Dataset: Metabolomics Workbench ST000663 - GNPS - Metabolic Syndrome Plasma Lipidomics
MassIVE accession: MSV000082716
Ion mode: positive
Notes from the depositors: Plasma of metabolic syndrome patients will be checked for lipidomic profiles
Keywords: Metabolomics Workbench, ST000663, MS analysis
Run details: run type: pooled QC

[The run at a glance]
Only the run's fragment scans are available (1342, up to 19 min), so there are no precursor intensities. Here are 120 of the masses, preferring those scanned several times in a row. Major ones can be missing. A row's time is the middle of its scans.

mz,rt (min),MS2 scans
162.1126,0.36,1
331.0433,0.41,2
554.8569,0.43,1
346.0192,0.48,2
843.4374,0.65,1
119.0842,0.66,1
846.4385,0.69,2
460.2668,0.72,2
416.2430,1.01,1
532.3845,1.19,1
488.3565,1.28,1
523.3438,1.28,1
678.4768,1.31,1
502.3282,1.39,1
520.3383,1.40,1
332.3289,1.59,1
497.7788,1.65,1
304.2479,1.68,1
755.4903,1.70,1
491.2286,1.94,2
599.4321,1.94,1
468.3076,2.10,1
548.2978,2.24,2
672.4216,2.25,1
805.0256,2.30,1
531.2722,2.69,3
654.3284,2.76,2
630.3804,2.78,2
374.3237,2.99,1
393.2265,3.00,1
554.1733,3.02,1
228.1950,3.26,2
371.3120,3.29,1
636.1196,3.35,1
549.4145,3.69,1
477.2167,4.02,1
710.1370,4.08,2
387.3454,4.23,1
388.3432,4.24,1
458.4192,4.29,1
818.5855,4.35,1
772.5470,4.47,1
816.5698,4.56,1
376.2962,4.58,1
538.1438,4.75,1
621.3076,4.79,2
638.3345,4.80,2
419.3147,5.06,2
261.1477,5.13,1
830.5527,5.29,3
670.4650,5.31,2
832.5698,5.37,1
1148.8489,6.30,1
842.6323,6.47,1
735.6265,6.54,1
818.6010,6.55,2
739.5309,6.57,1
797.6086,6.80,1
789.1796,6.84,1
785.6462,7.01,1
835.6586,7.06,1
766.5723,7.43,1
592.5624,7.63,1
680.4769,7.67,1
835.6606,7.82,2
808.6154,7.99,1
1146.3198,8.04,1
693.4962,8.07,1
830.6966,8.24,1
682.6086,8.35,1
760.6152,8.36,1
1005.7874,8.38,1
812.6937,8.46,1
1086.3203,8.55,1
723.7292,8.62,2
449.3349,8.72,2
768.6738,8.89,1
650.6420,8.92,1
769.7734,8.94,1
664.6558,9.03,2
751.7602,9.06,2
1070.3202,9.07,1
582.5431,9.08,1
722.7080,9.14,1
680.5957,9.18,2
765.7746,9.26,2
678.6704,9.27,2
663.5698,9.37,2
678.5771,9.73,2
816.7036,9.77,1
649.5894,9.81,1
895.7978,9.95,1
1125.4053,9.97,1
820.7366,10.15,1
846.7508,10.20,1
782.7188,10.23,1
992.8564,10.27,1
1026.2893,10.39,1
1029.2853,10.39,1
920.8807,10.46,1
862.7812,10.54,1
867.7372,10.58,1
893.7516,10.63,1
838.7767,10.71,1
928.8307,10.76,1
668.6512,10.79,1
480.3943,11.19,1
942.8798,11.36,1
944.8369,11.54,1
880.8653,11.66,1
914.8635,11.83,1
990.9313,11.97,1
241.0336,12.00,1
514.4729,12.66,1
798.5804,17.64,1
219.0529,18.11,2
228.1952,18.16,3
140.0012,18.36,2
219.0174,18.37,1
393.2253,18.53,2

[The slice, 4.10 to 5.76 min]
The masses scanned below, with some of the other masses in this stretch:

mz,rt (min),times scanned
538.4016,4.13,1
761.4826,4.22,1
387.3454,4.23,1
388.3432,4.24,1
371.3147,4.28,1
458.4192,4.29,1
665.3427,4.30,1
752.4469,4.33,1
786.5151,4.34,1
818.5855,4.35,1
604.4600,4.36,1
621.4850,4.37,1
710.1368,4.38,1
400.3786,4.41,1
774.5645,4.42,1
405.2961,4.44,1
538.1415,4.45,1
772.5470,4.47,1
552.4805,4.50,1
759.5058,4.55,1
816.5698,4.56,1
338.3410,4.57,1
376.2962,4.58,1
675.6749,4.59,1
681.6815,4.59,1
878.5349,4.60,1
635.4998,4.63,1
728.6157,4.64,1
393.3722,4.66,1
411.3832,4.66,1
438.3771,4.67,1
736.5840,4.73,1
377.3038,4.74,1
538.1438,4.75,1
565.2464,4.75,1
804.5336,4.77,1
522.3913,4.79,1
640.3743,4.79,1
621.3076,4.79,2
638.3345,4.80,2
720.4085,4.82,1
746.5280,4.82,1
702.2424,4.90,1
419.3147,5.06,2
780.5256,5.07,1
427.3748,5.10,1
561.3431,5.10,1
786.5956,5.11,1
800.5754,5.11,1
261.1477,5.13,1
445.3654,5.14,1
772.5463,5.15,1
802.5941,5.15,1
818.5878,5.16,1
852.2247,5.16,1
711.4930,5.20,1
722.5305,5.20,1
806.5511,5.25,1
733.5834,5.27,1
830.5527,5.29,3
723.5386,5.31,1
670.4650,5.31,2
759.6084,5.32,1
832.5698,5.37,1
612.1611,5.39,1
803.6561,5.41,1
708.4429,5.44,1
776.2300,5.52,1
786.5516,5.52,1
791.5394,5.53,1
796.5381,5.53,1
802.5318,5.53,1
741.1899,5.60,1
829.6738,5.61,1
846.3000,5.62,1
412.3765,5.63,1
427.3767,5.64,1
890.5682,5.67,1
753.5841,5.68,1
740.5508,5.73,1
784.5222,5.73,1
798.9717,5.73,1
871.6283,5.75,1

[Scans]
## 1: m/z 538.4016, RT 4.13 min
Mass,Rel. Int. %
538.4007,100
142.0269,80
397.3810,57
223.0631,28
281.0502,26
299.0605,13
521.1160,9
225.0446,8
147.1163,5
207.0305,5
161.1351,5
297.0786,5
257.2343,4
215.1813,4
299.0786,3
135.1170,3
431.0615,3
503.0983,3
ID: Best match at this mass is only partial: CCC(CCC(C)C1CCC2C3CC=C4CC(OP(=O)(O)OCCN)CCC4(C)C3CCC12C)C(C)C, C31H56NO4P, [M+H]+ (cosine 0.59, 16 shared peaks). Small ions: 147.1163 C11H15+.

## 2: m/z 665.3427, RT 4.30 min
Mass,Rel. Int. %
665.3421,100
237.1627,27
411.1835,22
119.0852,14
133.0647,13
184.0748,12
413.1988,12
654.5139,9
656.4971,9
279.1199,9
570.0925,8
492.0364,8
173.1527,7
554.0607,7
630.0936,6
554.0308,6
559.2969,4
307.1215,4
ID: Small ions: 119.0852 C9H11+.

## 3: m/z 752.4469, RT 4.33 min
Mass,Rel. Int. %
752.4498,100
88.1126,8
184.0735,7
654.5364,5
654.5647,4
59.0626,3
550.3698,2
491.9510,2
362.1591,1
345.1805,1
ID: Tentative composition C40H67NO10P+.
Peaks: 88.1126 C5H14N+; 184.0735 C5H15NO4P+; 550.3698 C31H53NO5P+; 752.4498 precursor

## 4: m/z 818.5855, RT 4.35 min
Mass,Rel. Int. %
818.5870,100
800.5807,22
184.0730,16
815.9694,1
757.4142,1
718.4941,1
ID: Likely formula C44H84NO10P ([M+H]+, ion C44H85NO10P+). Class: Glycerophospholipids.
Peaks: 184.0730 C5H15NO4P+; 800.5807 C44H83NO9P+ (loss of H2O); 818.5870 precursor

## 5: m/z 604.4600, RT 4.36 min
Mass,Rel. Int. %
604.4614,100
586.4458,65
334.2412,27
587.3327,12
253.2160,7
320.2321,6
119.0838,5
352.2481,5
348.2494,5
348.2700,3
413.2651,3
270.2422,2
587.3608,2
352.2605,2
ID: Tentative composition C33H66NO6S+. A better scan would help confirm this.

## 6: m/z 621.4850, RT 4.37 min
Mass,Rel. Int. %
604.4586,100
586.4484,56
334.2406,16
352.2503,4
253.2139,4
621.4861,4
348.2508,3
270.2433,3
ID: [M+NH4]+ of C33H65NO6S; a weak lead is CCCCCCCCC=CCCCCC(O)C(=O)NC(CS(=O)(=O)O)C(O)CCCCCCCCCCCCCC or something close to it. Class: Fatty Acyls.
Peaks: 334.2406 C17H36NO3S+; 352.2503 C17H38NO4S+; 586.4484 C33H64NO5S+ (loss of H2O + NH3); 604.4586 C33H66NO6S+ (loss of NH3); 621.4861 precursor

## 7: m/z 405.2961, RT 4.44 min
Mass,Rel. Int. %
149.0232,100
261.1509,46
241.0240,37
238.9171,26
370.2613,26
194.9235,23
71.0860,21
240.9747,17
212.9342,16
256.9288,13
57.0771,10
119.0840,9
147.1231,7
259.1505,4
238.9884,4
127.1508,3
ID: Precursor loses H2O + NH3 to 370.2613. Small ions: 147.1231 C5H15N4O+, 71.0860 C5H11+.

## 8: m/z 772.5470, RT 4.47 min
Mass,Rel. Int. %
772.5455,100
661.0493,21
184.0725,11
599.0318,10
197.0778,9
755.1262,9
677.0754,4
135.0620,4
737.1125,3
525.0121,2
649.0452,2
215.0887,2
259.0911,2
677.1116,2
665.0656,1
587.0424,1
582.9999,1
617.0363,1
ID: Tentative composition C42H79NO9P+.

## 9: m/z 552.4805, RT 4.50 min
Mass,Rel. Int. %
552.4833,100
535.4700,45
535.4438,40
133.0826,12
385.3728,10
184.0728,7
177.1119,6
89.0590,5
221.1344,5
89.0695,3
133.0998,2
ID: Tentative composition C30H66NO7+.

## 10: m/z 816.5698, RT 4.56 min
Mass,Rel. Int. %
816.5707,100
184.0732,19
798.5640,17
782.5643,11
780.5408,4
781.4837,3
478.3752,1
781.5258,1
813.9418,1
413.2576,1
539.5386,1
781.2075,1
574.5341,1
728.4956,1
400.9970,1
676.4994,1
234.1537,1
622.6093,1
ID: Tentatively the lipid PC 36:3;O2 (C44H82NO10P, [M+H]+). A better scan would help confirm this.
Peaks: 184.0732 C5H15NO4P+; 478.3752 C25H52NO7+; 539.5386 C35H71O3+; 798.5640 C44H81NO9P+ (loss of H2O); 816.5707 precursor

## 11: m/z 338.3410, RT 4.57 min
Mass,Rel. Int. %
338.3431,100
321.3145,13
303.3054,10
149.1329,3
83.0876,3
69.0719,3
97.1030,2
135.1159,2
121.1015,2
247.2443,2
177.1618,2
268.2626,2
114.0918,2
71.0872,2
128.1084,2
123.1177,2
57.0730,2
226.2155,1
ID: Tentatively the lipid FA 22:1 amide (C22H43NO, [M+H]+).
Peaks: 114.0918 C6H12NO+; 121.1015 C9H13+; 123.1177 C9H15+; 135.1159 C10H15+; 149.1329 C11H17+; 226.2155 C14H28NO+; 268.2626 C17H34NO+ (loss of C5H10); 303.3054 C22H39+ (loss of H2O + NH3); 321.3145 C22H41O+ (loss of NH3); 338.3431 precursor

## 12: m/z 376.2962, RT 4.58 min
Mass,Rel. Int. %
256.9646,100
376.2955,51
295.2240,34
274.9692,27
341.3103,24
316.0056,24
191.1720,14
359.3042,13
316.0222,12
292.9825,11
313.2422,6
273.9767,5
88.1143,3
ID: Appears at about the same time as scan 11, and the two masses fit one molecule, C22H43NO, as [M+H]+ there and [M+K]+ here. That would make the ion C22H43KNO+.

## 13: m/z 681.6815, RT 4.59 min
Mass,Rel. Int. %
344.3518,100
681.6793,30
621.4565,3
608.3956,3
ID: Formula candidates: C43H89N2O3+, score 0.39.

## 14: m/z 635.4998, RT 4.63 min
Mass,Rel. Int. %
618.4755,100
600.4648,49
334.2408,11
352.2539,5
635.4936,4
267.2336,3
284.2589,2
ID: Tentative composition C34H71N2O6S+. Another ion of the same compound would help confirm this.
Peaks: 334.2408 C17H36NO3S+; 352.2539 C17H38NO4S+; 600.4648 C34H66NO5S+ (loss of H2O + NH3); 618.4755 C34H68NO6S+ (loss of NH3)

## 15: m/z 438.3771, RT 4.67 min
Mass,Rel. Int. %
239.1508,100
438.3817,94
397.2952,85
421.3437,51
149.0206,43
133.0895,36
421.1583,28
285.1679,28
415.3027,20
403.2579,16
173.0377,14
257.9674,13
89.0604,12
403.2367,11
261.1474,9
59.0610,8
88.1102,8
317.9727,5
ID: Tentative composition C23H52NO6+. A better scan would help confirm this.

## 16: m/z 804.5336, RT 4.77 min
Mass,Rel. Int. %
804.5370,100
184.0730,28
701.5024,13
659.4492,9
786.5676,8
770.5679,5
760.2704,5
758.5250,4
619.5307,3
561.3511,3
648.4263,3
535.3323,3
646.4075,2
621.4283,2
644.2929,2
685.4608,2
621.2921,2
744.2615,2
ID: Tentative composition C42H79NO11P+. Class: Glycerophospholipids.
Peaks: 184.0730 C5H15NO4P+; 619.5307 C39H71O5+; 646.4075 C33H61NO9P+; 648.4263 C33H63NO9P+; 685.4608 C41H66O6P+; 701.5024 C42H69O8+; 804.5370 precursor

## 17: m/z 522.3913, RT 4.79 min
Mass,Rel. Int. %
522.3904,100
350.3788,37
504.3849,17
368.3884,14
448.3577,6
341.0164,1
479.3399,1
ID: Tentatively the lipid LPE O-22:1 (C27H56NO6P, [M+H]+).
Peaks: 350.3788 C24H48N+; 368.3884 C24H50NO+; 448.3577 C24H51NO4P+ (loss of C3H6O2); 504.3849 C27H55NO5P+ (loss of H2O); 522.3904 precursor

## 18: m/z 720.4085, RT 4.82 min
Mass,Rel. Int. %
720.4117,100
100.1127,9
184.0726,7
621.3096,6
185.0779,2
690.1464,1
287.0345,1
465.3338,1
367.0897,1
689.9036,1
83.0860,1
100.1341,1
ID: Small ions: 100.1127 C6H14N+, 83.0860 C6H11+.

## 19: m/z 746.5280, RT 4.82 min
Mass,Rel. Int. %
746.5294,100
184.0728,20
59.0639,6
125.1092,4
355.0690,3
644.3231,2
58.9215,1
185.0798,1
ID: Likely the lipid PC 32:2;O (C40H76NO9P, [M+H]+).
Peaks: 184.0728 C5H15NO4P+; 746.5294 precursor

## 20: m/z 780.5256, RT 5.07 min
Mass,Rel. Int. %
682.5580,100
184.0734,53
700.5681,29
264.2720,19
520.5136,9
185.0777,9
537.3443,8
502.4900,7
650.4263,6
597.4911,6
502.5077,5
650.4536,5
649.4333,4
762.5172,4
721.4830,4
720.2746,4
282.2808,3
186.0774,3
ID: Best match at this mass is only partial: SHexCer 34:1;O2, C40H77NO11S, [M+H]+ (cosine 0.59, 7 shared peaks).

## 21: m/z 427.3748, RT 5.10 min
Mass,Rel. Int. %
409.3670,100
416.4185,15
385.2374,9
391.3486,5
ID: Tentative composition C26H51O4+.
Peaks: 409.3670 C26H49O3+ (loss of H2O)

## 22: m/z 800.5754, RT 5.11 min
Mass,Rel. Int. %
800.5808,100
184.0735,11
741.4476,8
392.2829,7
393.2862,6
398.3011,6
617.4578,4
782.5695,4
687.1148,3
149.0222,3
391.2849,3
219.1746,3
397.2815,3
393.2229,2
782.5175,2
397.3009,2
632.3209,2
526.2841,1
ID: Tentatively the lipid PC 36:3;O (C44H82NO9P, [M+H]+).
Peaks: 184.0735 C5H15NO4P+; 219.1746 C15H23O+; 391.2849 C24H39O4+; 393.2229 C29H29O+; 398.3011 C19H45NO5P+; 617.4578 C34H66O7P+; 782.5695 C44H81NO8P+ (loss of H2O); 800.5808 precursor

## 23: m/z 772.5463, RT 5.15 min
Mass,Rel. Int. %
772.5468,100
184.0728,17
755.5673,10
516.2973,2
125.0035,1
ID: Likely formula C42H78NO9P ([M+H]+, ion C42H79NO9P+). Class: Glycerophospholipids.
Peaks: 184.0728 C5H15NO4P+; 772.5468 precursor

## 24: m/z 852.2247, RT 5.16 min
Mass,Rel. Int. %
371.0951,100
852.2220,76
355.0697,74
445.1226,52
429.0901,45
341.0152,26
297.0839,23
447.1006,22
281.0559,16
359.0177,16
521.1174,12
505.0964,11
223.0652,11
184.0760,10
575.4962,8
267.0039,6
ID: Likely siloxane background ion.

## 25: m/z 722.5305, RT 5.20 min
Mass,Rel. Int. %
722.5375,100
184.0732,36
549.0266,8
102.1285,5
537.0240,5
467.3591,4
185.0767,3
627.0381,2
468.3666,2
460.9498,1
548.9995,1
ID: Tentatively the lipid PS O-32:0 (C38H76NO9P, [M+H]+).
Peaks: 102.1285 C6H16N+; 184.0732 C5H15NO4P+; 468.3666 C27H50NO5+; 722.5375 precursor

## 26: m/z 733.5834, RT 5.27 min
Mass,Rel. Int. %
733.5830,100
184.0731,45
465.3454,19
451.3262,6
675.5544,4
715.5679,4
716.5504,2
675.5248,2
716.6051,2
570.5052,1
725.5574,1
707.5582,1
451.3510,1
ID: Tentative composition C40H82N2O7P+.
Peaks: 184.0731 C5H15NO4P+; 465.3454 C23H50N2O5P+; 733.5830 precursor

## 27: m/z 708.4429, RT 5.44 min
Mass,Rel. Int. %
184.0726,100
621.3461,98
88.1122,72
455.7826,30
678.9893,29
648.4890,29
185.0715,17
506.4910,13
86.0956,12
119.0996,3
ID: Small ions: 88.1122 C5H14N+, 86.0956 C5H12N+.

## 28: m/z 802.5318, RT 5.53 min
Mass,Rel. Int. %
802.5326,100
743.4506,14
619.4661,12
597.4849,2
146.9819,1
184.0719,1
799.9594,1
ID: Tentative composition C44H78NNaO8P+. Class: Glycerophospholipids.
Peaks: 146.9819 C2H5NaO4P+; 802.5326 precursor

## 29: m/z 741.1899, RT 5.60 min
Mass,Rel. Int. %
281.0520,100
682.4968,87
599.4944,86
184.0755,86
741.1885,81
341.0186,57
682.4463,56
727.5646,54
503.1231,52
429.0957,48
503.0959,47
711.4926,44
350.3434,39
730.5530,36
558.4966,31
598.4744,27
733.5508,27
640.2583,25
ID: Likely siloxane background ion. A better scan would help confirm this.

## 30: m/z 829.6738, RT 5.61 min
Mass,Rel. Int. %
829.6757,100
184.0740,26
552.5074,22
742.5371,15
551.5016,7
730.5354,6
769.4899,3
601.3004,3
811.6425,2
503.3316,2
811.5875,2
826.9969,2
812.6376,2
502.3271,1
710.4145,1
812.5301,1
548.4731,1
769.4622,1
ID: Tentative composition C47H94N2O7P+.

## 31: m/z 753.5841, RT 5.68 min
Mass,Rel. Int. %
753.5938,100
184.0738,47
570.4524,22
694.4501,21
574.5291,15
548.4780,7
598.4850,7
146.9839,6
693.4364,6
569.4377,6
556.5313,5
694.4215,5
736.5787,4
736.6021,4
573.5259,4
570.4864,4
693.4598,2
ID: Likely formula C43H81N2O6P ([M+H]+, ion C43H82N2O6P+).
Peaks: 146.9839 C4H4O4P+; 184.0738 C5H15NO4P+; 548.4780 C31H67NO4P+; 570.4864 C37H64NO3+; 753.5938 precursor

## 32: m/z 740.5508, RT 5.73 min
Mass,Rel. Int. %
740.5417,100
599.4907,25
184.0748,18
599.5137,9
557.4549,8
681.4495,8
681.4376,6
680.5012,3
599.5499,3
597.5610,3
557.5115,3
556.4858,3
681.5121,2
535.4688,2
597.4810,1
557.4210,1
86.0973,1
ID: Formula candidates: C42H79NO7P+, score 0.10.

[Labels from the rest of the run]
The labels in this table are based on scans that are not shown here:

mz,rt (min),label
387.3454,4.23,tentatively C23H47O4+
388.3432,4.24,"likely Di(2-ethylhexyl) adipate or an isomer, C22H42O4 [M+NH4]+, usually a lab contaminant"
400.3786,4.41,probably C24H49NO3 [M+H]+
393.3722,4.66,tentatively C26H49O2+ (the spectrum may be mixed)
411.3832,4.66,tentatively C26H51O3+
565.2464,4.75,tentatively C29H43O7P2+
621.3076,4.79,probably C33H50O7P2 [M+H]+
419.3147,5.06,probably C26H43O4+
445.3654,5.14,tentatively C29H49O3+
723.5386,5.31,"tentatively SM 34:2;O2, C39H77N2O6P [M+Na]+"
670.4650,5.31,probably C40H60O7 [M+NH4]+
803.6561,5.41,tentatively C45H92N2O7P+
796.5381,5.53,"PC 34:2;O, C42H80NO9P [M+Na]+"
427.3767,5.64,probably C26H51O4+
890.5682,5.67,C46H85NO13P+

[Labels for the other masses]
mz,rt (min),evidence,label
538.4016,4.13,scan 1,unknown
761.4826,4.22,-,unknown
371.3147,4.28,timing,"probably [M+H]+ of the molecule that gives 388.3432 (likely Di(2-ethylhexyl) adipate or an isomer), usually a lab contaminant"
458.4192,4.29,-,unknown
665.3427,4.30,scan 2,unknown
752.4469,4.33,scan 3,tentatively C40H67NO10P+
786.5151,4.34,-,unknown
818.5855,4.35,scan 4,probably C44H84NO10P [M+H]+
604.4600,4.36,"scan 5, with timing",probably [M+H]+ of the molecule that gives 621.4850 (C33H65NO6S)
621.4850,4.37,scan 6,"tentatively CCCCCCCCC=CCCCCC(O)C(=O)NC(CS(=O)(=O)O)C(O)CCCCCCCCCCCCCC or an isomer, C33H65NO6S [M+NH4]+"
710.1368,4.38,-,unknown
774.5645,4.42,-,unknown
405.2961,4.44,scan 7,unknown
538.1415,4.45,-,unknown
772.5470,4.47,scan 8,tentatively C42H79NO9P+
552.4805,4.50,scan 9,tentatively C30H66NO7+
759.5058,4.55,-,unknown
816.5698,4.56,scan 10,"tentatively PC 36:3;O2, C44H82NO10P [M+H]+"
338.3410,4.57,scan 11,"tentatively FA 22:1 amide, C22H43NO [M+H]+, usually a lab contaminant"
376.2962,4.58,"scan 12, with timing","probably [M+K]+ of the molecule that gives 338.3410 (tentatively FA 22:1 amide), usually a lab contaminant"
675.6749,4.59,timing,"probably [2M+H]+ of the molecule that gives 338.3410 (tentatively FA 22:1 amide), usually a lab contaminant"
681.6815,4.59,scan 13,unknown
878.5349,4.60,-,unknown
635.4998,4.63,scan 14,tentatively C34H71N2O6S+
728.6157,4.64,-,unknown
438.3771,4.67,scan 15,tentatively C23H52NO6+
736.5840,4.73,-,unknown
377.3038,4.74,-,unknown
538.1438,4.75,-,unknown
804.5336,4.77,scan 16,tentatively C42H79NO11P+
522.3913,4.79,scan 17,"tentatively LPE O-22:1, C27H56NO6P [M+H]+"
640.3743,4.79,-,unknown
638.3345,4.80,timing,probably [M+NH4]+ of the molecule that gives 621.3076 (C33H50O7P2)
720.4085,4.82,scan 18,unknown
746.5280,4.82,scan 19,"likely PC 32:2;O, C40H76NO9P [M+H]+"
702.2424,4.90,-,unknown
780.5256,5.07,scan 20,unknown
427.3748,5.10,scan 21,tentatively C26H51O4+
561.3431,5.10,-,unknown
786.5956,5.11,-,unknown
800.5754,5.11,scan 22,"tentatively PC 36:3;O, C44H82NO9P [M+H]+"
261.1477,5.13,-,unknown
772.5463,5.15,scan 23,probably C42H78NO9P [M+H]+
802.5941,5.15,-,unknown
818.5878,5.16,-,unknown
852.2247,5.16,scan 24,probably a siloxane background ion
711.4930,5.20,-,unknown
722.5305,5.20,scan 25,"tentatively PS O-32:0, C38H76NO9P [M+H]+"
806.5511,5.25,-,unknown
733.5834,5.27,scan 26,tentatively C40H82N2O7P+
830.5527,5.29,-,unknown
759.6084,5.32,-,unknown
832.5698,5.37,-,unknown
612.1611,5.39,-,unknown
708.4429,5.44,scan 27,unknown
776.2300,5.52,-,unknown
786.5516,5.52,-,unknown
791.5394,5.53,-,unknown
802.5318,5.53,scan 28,tentatively C44H78NNaO8P+
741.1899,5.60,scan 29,probably a siloxane background ion
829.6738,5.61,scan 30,tentatively C47H94N2O7P+
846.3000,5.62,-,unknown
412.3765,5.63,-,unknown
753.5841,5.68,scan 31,probably C43H81N2O6P [M+H]+
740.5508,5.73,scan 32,unknown
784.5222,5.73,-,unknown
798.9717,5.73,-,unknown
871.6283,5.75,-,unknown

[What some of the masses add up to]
- At 4.24 min, 2 masses probably come from one molecule, likely Di(2-ethylhexyl) adipate or an isomer (C22H42O4), usually a lab contaminant: 388.3432 [M+NH4]+ and 371.3147 [M+H]+.
- At 4.37 min, 2 masses probably come from one molecule, tentatively CCCCCCCCC=CCCCCC(O)C(=O)NC(CS(=O)(=O)O)C(O)CCCCCCCCCCCCCC or an isomer (C33H65NO6S): 621.4850 [M+NH4]+ and 604.4600 [M+H]+.
- At 4.57 min, 3 masses probably come from one molecule, tentatively FA 22:1 amide (C22H43NO), usually a lab contaminant: 338.3410 [M+H]+, 376.2962 [M+K]+ and 675.6749 [2M+H]+.
- At 4.79 min, 2 masses probably come from one molecule, C33H50O7P2: 621.3076 [M+H]+ and 638.3345 [M+NH4]+.